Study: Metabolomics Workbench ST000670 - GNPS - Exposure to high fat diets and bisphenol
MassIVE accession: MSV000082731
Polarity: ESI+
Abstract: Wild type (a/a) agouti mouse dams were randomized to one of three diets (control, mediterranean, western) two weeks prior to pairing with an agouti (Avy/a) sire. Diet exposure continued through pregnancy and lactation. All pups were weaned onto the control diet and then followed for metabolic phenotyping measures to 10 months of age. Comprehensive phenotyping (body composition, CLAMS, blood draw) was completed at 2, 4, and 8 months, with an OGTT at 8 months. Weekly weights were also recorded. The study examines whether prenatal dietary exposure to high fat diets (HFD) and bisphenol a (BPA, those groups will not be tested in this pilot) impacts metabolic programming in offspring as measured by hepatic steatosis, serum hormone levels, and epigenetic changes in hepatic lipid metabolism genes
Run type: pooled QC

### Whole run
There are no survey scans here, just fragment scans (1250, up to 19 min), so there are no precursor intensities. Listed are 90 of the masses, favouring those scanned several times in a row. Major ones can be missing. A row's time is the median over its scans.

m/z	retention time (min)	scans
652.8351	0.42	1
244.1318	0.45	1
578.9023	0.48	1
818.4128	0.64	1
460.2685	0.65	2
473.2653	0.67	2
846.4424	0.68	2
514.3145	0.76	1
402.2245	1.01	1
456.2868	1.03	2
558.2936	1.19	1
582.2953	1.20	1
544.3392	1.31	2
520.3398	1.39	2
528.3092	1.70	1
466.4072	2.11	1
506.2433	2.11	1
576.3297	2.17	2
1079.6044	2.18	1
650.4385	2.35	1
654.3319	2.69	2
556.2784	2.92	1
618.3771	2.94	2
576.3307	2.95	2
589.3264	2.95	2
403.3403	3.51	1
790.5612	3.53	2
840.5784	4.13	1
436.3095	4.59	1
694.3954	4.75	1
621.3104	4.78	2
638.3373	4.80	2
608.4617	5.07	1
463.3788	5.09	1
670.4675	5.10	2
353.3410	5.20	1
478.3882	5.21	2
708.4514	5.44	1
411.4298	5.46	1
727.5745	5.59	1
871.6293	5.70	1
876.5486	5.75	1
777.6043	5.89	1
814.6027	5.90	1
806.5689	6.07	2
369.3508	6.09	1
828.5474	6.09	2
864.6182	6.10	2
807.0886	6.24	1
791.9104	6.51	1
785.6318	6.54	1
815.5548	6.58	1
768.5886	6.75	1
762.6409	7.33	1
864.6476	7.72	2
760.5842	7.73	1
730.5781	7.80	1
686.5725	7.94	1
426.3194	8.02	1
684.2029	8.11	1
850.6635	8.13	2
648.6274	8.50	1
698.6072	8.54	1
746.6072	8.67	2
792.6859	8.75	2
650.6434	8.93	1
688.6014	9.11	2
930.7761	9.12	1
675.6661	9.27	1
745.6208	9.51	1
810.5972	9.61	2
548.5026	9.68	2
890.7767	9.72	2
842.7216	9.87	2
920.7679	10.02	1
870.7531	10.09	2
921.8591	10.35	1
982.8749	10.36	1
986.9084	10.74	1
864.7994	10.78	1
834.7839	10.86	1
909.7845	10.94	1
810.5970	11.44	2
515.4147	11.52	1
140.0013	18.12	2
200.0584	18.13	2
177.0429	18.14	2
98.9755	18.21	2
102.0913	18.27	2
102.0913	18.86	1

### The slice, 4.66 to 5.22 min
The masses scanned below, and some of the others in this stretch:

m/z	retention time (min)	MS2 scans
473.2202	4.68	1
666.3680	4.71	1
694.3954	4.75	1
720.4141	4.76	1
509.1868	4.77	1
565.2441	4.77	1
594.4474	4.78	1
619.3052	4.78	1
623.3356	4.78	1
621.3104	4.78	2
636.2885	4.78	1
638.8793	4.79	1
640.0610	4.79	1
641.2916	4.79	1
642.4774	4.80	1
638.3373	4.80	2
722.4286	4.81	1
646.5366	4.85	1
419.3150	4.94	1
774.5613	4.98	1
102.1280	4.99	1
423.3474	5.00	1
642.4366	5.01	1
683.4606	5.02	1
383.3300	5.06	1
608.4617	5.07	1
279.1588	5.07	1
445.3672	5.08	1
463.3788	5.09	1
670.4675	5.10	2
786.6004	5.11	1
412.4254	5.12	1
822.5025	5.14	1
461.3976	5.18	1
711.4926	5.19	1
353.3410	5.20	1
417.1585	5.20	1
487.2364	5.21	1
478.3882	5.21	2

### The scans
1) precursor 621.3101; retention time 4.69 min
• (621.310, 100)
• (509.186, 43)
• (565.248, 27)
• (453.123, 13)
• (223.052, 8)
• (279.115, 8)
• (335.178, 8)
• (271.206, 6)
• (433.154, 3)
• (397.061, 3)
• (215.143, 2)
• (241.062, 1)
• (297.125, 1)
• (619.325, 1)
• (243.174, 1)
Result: Ion C33H51O7P2+, likely [M+H]+ of C33H50O7P2; structure open. Estimated probability 0.94.
Peaks:
- 215.143: C15H19O+
- 223.052: C11H12O3P+
- 271.206: C19H27O+
- 279.115: C15H20O3P+
- 397.061: C17H19O7P2+
- 433.154: C19H31O7P2+
- 453.123: C21H27O7P2+
- 509.186: C25H35O7P2+
- 565.248: C29H43O7P2+ loss of C4H8
- 621.310: precursor

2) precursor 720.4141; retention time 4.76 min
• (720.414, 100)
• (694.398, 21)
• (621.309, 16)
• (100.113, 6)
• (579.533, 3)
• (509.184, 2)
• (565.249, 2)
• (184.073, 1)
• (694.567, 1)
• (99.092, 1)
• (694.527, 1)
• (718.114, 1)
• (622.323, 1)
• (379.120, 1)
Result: Tentative formulas, best first: C35H62NO14+, score 0.32.

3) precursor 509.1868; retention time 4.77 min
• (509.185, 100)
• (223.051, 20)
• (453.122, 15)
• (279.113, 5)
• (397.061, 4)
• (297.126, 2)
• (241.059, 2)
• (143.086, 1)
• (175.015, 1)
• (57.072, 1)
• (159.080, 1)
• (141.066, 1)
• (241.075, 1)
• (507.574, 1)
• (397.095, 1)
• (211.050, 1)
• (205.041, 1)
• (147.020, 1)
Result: Likely metal adduct ion. Estimated probability 0.66.

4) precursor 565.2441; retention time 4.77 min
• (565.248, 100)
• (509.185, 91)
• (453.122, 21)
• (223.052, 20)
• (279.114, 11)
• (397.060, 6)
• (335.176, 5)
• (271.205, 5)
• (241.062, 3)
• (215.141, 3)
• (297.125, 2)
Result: Ion formula probably C29H43O7P2+. Estimated probability 0.58.
Peaks:
- 223.052: C11H12O3P+
- 271.205: C19H27O+
- 279.114: C15H20O3P+
- 335.176: C19H28O3P+
- 397.060: C17H19O7P2+
- 453.122: C21H27O7P2+
- 509.185: C25H35O7P2+ loss of C4H8
- 565.248: precursor

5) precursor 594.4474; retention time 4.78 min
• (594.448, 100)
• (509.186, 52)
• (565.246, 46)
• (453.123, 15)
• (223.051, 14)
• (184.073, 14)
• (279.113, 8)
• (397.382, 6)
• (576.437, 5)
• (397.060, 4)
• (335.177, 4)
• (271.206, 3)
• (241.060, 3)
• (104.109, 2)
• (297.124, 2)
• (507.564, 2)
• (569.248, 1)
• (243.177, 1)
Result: Ion formula probably C31H65NO7P+.

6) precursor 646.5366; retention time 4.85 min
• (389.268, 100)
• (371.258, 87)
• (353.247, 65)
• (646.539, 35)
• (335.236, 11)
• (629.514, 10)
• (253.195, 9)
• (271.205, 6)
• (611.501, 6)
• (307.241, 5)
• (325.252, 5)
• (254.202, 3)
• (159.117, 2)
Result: Ion formula probably C40H72NO5+. Estimated probability 0.65.
Peaks:
- 253.195: C19H25+
- 271.205: C19H27O+
- 307.241: C23H31+
- 325.252: C23H33O+
- 335.236: C24H31O+
- 353.247: C24H33O2+
- 389.268: C24H37O4+
- 611.501: C40H67O4+ loss of H2O + NH3
- 629.514: C40H69O5+ loss of NH3
- 646.539: precursor

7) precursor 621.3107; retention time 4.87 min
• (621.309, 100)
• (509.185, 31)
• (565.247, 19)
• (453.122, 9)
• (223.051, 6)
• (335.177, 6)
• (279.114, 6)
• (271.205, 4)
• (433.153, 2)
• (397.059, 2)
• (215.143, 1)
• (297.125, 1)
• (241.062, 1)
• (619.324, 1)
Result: Ion C33H51O7P2+, likely [M+H]+ of C33H50O7P2; structure open. Estimated probability 0.94.
Peaks:
- 215.143: C15H19O+
- 223.051: C11H12O3P+
- 271.205: C19H27O+
- 279.114: C15H20O3P+
- 335.177: C19H28O3P+
- 397.059: C17H19O7P2+
- 433.153: C19H31O7P2+
- 453.122: C21H27O7P2+
- 509.185: C25H35O7P2+
- 565.247: C29H43O7P2+ loss of C4H8
- 621.309: precursor

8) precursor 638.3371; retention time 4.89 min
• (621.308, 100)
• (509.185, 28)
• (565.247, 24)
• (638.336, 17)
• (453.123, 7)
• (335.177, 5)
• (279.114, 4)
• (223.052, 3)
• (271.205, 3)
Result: This mass peaks at the same time as that of scan 1, and together they fit one molecule, C33H50O7P2, as [M+H]+ there and [M+NH4]+ here. That would make the ion C33H54NO7P2+.
Candidates for C33H50O7P2 [M+NH4]+, with the chance of each:
- CC(C)(C)c1ccc(OP2OCC3(CO2)COP(=O)(Oc2ccc(C(C)(C)C)cc2C(C)(C)C)OC3)c(C(C)(C)C)c1, p=0.39
- not listed, p=0.61
Peaks:
- 279.114: C15H20O3P+
- 335.177: C19H28O3P+
- 453.123: C21H27O7P2+
- 509.185: C25H35O7P2+
- 565.247: C29H43O7P2+ loss of C4H11N
- 621.308: C33H51O7P2+ loss of NH3
- 638.336: precursor

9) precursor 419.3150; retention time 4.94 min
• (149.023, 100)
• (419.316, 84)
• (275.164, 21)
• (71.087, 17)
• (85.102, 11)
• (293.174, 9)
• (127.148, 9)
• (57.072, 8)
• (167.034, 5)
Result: [M+H]+ of C26H42O4; probably Diisononyl phthalate, CC(C)CCCCCCOC(=O)c1ccccc1C(=O)OCCCCCCC(C)C or a near isomer. Estimated probability 0.76.
Peaks:
- 85.102: C6H13+
- 127.148: C9H19+
- 149.023: C8H5O3+
- 167.034: C8H7O4+
- 275.164: C17H23O3+
- 293.174: C17H25O4+
- 419.316: precursor

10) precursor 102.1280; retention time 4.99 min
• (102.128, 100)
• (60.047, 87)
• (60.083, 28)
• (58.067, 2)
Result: Ion formula probably C6H16N+.

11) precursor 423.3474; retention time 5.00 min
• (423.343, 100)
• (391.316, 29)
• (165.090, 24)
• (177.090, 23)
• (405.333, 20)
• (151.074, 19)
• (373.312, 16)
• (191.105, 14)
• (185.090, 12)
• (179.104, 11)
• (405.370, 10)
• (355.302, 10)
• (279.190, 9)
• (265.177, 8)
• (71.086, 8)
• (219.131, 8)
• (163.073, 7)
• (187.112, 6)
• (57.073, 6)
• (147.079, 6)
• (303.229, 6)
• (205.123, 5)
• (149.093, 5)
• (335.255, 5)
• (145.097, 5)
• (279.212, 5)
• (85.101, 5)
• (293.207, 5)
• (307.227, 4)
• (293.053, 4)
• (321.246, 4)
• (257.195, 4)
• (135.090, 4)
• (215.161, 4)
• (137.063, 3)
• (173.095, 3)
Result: By mass alone: 145.097 C6H13N2O2+, 85.101 C6H13+, 71.086 C5H11+.

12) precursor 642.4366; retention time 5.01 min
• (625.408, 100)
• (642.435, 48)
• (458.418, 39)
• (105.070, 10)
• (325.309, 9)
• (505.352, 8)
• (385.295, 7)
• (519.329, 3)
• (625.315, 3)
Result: Ion formula probably C38H60NO7+. Estimated probability 0.51.
Candidates for C38H56O7 [M+NH4]+, with the chance of each:
- CCCCCCCCCCCCCCCC(=O)OCC(O)C1OC(c2ccc(C)cc2)OC2COC(c3ccc(C)cc3)OC21 (in silico), p=0.10
- not listed, p=0.90
Peaks:
- 105.070: C8H9+
- 325.309: C21H41O2+
- 385.295: C22H41O5+
- 505.352: C30H49O6+
- 625.408: C38H57O7+ loss of NH3
- 642.435: precursor

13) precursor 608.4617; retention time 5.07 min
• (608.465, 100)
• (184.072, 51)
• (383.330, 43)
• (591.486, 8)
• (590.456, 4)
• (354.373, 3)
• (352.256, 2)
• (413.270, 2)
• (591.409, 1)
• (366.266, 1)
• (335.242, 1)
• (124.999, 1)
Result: Ion C32H67NO7P+, likely [M+H]+ of C32H66NO7P; structure open. Estimated probability 0.85.
Peaks:
- 184.072: C5H15NO4P+
- 354.373: C23H48NO+
- 590.456: C32H65NO6P+ loss of H2O
- 608.465: precursor

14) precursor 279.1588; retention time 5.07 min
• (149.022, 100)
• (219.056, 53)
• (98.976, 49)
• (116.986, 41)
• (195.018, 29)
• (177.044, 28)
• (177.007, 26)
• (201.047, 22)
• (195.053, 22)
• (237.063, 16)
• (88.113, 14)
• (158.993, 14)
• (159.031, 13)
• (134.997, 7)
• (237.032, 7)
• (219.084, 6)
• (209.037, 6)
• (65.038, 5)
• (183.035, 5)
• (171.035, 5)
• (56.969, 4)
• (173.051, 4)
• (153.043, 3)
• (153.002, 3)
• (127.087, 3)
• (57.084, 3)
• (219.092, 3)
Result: Ion C16H23O4+, likely [M+H]+ of C16H22O4; structure open. Much of the strong signal is not assigned to this ion.

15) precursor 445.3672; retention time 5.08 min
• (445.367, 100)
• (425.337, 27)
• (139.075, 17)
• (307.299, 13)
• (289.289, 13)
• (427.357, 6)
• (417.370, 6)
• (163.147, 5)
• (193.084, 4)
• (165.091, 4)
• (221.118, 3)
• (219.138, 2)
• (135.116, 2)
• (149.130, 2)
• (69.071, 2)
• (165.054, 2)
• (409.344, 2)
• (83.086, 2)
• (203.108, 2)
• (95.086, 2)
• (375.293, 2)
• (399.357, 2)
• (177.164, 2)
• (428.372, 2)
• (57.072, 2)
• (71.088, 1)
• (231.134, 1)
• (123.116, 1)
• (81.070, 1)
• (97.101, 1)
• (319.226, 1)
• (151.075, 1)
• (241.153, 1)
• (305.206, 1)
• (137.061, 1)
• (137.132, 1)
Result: Ion formula C29H49O3+; adduct and structure open. Estimated probability 0.98.
Peaks:
- 69.071: C5H9+
- 81.070: C6H9+
- 83.086: C6H11+
- 95.086: C7H11+
- 97.101: C7H13+
- 123.116: C9H15+
- 135.116: C10H15+
- 137.132: C10H17+
- 139.075: C8H11O2+
- 151.075: C9H11O2+
- 165.054: C9H9O3+
- 165.091: C10H13O2+
- 177.164: C13H21+
- 219.138: C14H19O2+
- 221.118: C13H17O3+
- 289.289: C21H37+
- 307.299: C21H39O+
- 319.226: C20H31O3+
- 409.344: C29H45O+ loss of 2 H2O
- 427.357: C29H47O2+ loss of H2O
- 445.367: precursor

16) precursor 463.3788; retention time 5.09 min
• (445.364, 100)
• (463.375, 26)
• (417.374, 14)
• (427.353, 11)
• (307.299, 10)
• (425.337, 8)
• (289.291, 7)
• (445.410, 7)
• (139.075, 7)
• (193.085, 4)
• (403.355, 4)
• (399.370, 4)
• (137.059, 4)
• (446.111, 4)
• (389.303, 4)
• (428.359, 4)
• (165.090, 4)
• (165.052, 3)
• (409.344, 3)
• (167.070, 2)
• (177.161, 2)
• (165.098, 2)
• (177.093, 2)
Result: Ion formula probably C29H51O4+. Another ion of the same compound would help confirm this.

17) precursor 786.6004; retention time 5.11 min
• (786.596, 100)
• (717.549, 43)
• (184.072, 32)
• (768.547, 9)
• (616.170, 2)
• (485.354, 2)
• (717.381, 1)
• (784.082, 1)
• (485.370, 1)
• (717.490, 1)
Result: Lipid: PC 36:2 (C44H84NO8P, [M+H]+).
Peaks:
- 184.072: C5H15NO4P+
- 786.596: precursor

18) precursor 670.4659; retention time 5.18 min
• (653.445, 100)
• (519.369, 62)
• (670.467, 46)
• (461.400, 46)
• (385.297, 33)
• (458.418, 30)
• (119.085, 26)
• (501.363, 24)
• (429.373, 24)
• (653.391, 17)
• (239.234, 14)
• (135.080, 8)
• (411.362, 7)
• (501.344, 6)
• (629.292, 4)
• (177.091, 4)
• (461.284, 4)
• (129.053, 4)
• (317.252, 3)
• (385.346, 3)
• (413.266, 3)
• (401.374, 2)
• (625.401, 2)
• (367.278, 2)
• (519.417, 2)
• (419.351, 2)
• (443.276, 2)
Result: Ion formula probably C40H64NO7+. Estimated probability 0.62.
Peaks:
- 119.085: C9H11+
- 135.080: C9H11O+
- 177.091: C11H13O2+
- 385.297: C25H39NO2+•
- 411.362: C29H47O+
- 429.373: C29H49O2+
- 458.418: C27H56NO4+
- 461.400: C30H53O3+
- 519.369: C31H51O6+
- 670.467: precursor

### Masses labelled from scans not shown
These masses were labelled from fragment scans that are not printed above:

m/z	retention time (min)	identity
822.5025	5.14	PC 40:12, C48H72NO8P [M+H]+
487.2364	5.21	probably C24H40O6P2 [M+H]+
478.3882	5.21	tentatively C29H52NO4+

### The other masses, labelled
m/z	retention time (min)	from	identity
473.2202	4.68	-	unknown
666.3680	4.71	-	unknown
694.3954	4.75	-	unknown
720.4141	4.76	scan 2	unknown
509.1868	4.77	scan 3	probably a metal adduct ion
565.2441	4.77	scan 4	tentatively C29H43O7P2+
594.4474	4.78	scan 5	tentatively C31H65NO7P+
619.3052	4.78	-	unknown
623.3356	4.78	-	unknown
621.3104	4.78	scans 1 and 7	probably C33H50O7P2 [M+H]+
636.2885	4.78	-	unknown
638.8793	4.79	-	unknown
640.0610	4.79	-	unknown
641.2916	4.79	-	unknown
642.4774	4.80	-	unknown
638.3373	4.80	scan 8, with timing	probably [M+NH4]+ of the molecule that gives 621.3104 (C33H50O7P2)
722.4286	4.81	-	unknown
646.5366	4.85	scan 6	tentatively C40H72NO5+
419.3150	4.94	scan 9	likely Diisononyl phthalate or an isomer, C26H42O4 [M+H]+, usually a lab contaminant
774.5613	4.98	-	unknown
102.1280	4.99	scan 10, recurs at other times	tentatively C6H16N+ (perhaps background, or a peak's tail)
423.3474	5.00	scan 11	unknown
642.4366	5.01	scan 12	tentatively C38H60NO7+
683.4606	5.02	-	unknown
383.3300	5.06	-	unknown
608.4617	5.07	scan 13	probably C32H66NO7P [M+H]+
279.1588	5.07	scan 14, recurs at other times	probably C16H22O4 [M+H]+ (the spectrum may be mixed) (perhaps background, or a peak's tail)
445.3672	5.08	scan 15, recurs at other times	C29H49O3+ (perhaps background, or a peak's tail)
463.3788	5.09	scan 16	tentatively C29H51O4+
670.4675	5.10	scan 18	tentatively C40H64NO7+
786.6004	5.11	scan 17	PC 36:2, C44H84NO8P [M+H]+
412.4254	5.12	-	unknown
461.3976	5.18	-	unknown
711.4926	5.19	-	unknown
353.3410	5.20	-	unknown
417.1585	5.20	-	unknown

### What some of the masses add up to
- At 4.78 min, 2 masses probably come from one molecule, C33H50O7P2: 621.3104 [M+H]+ and 638.3373 [M+NH4]+.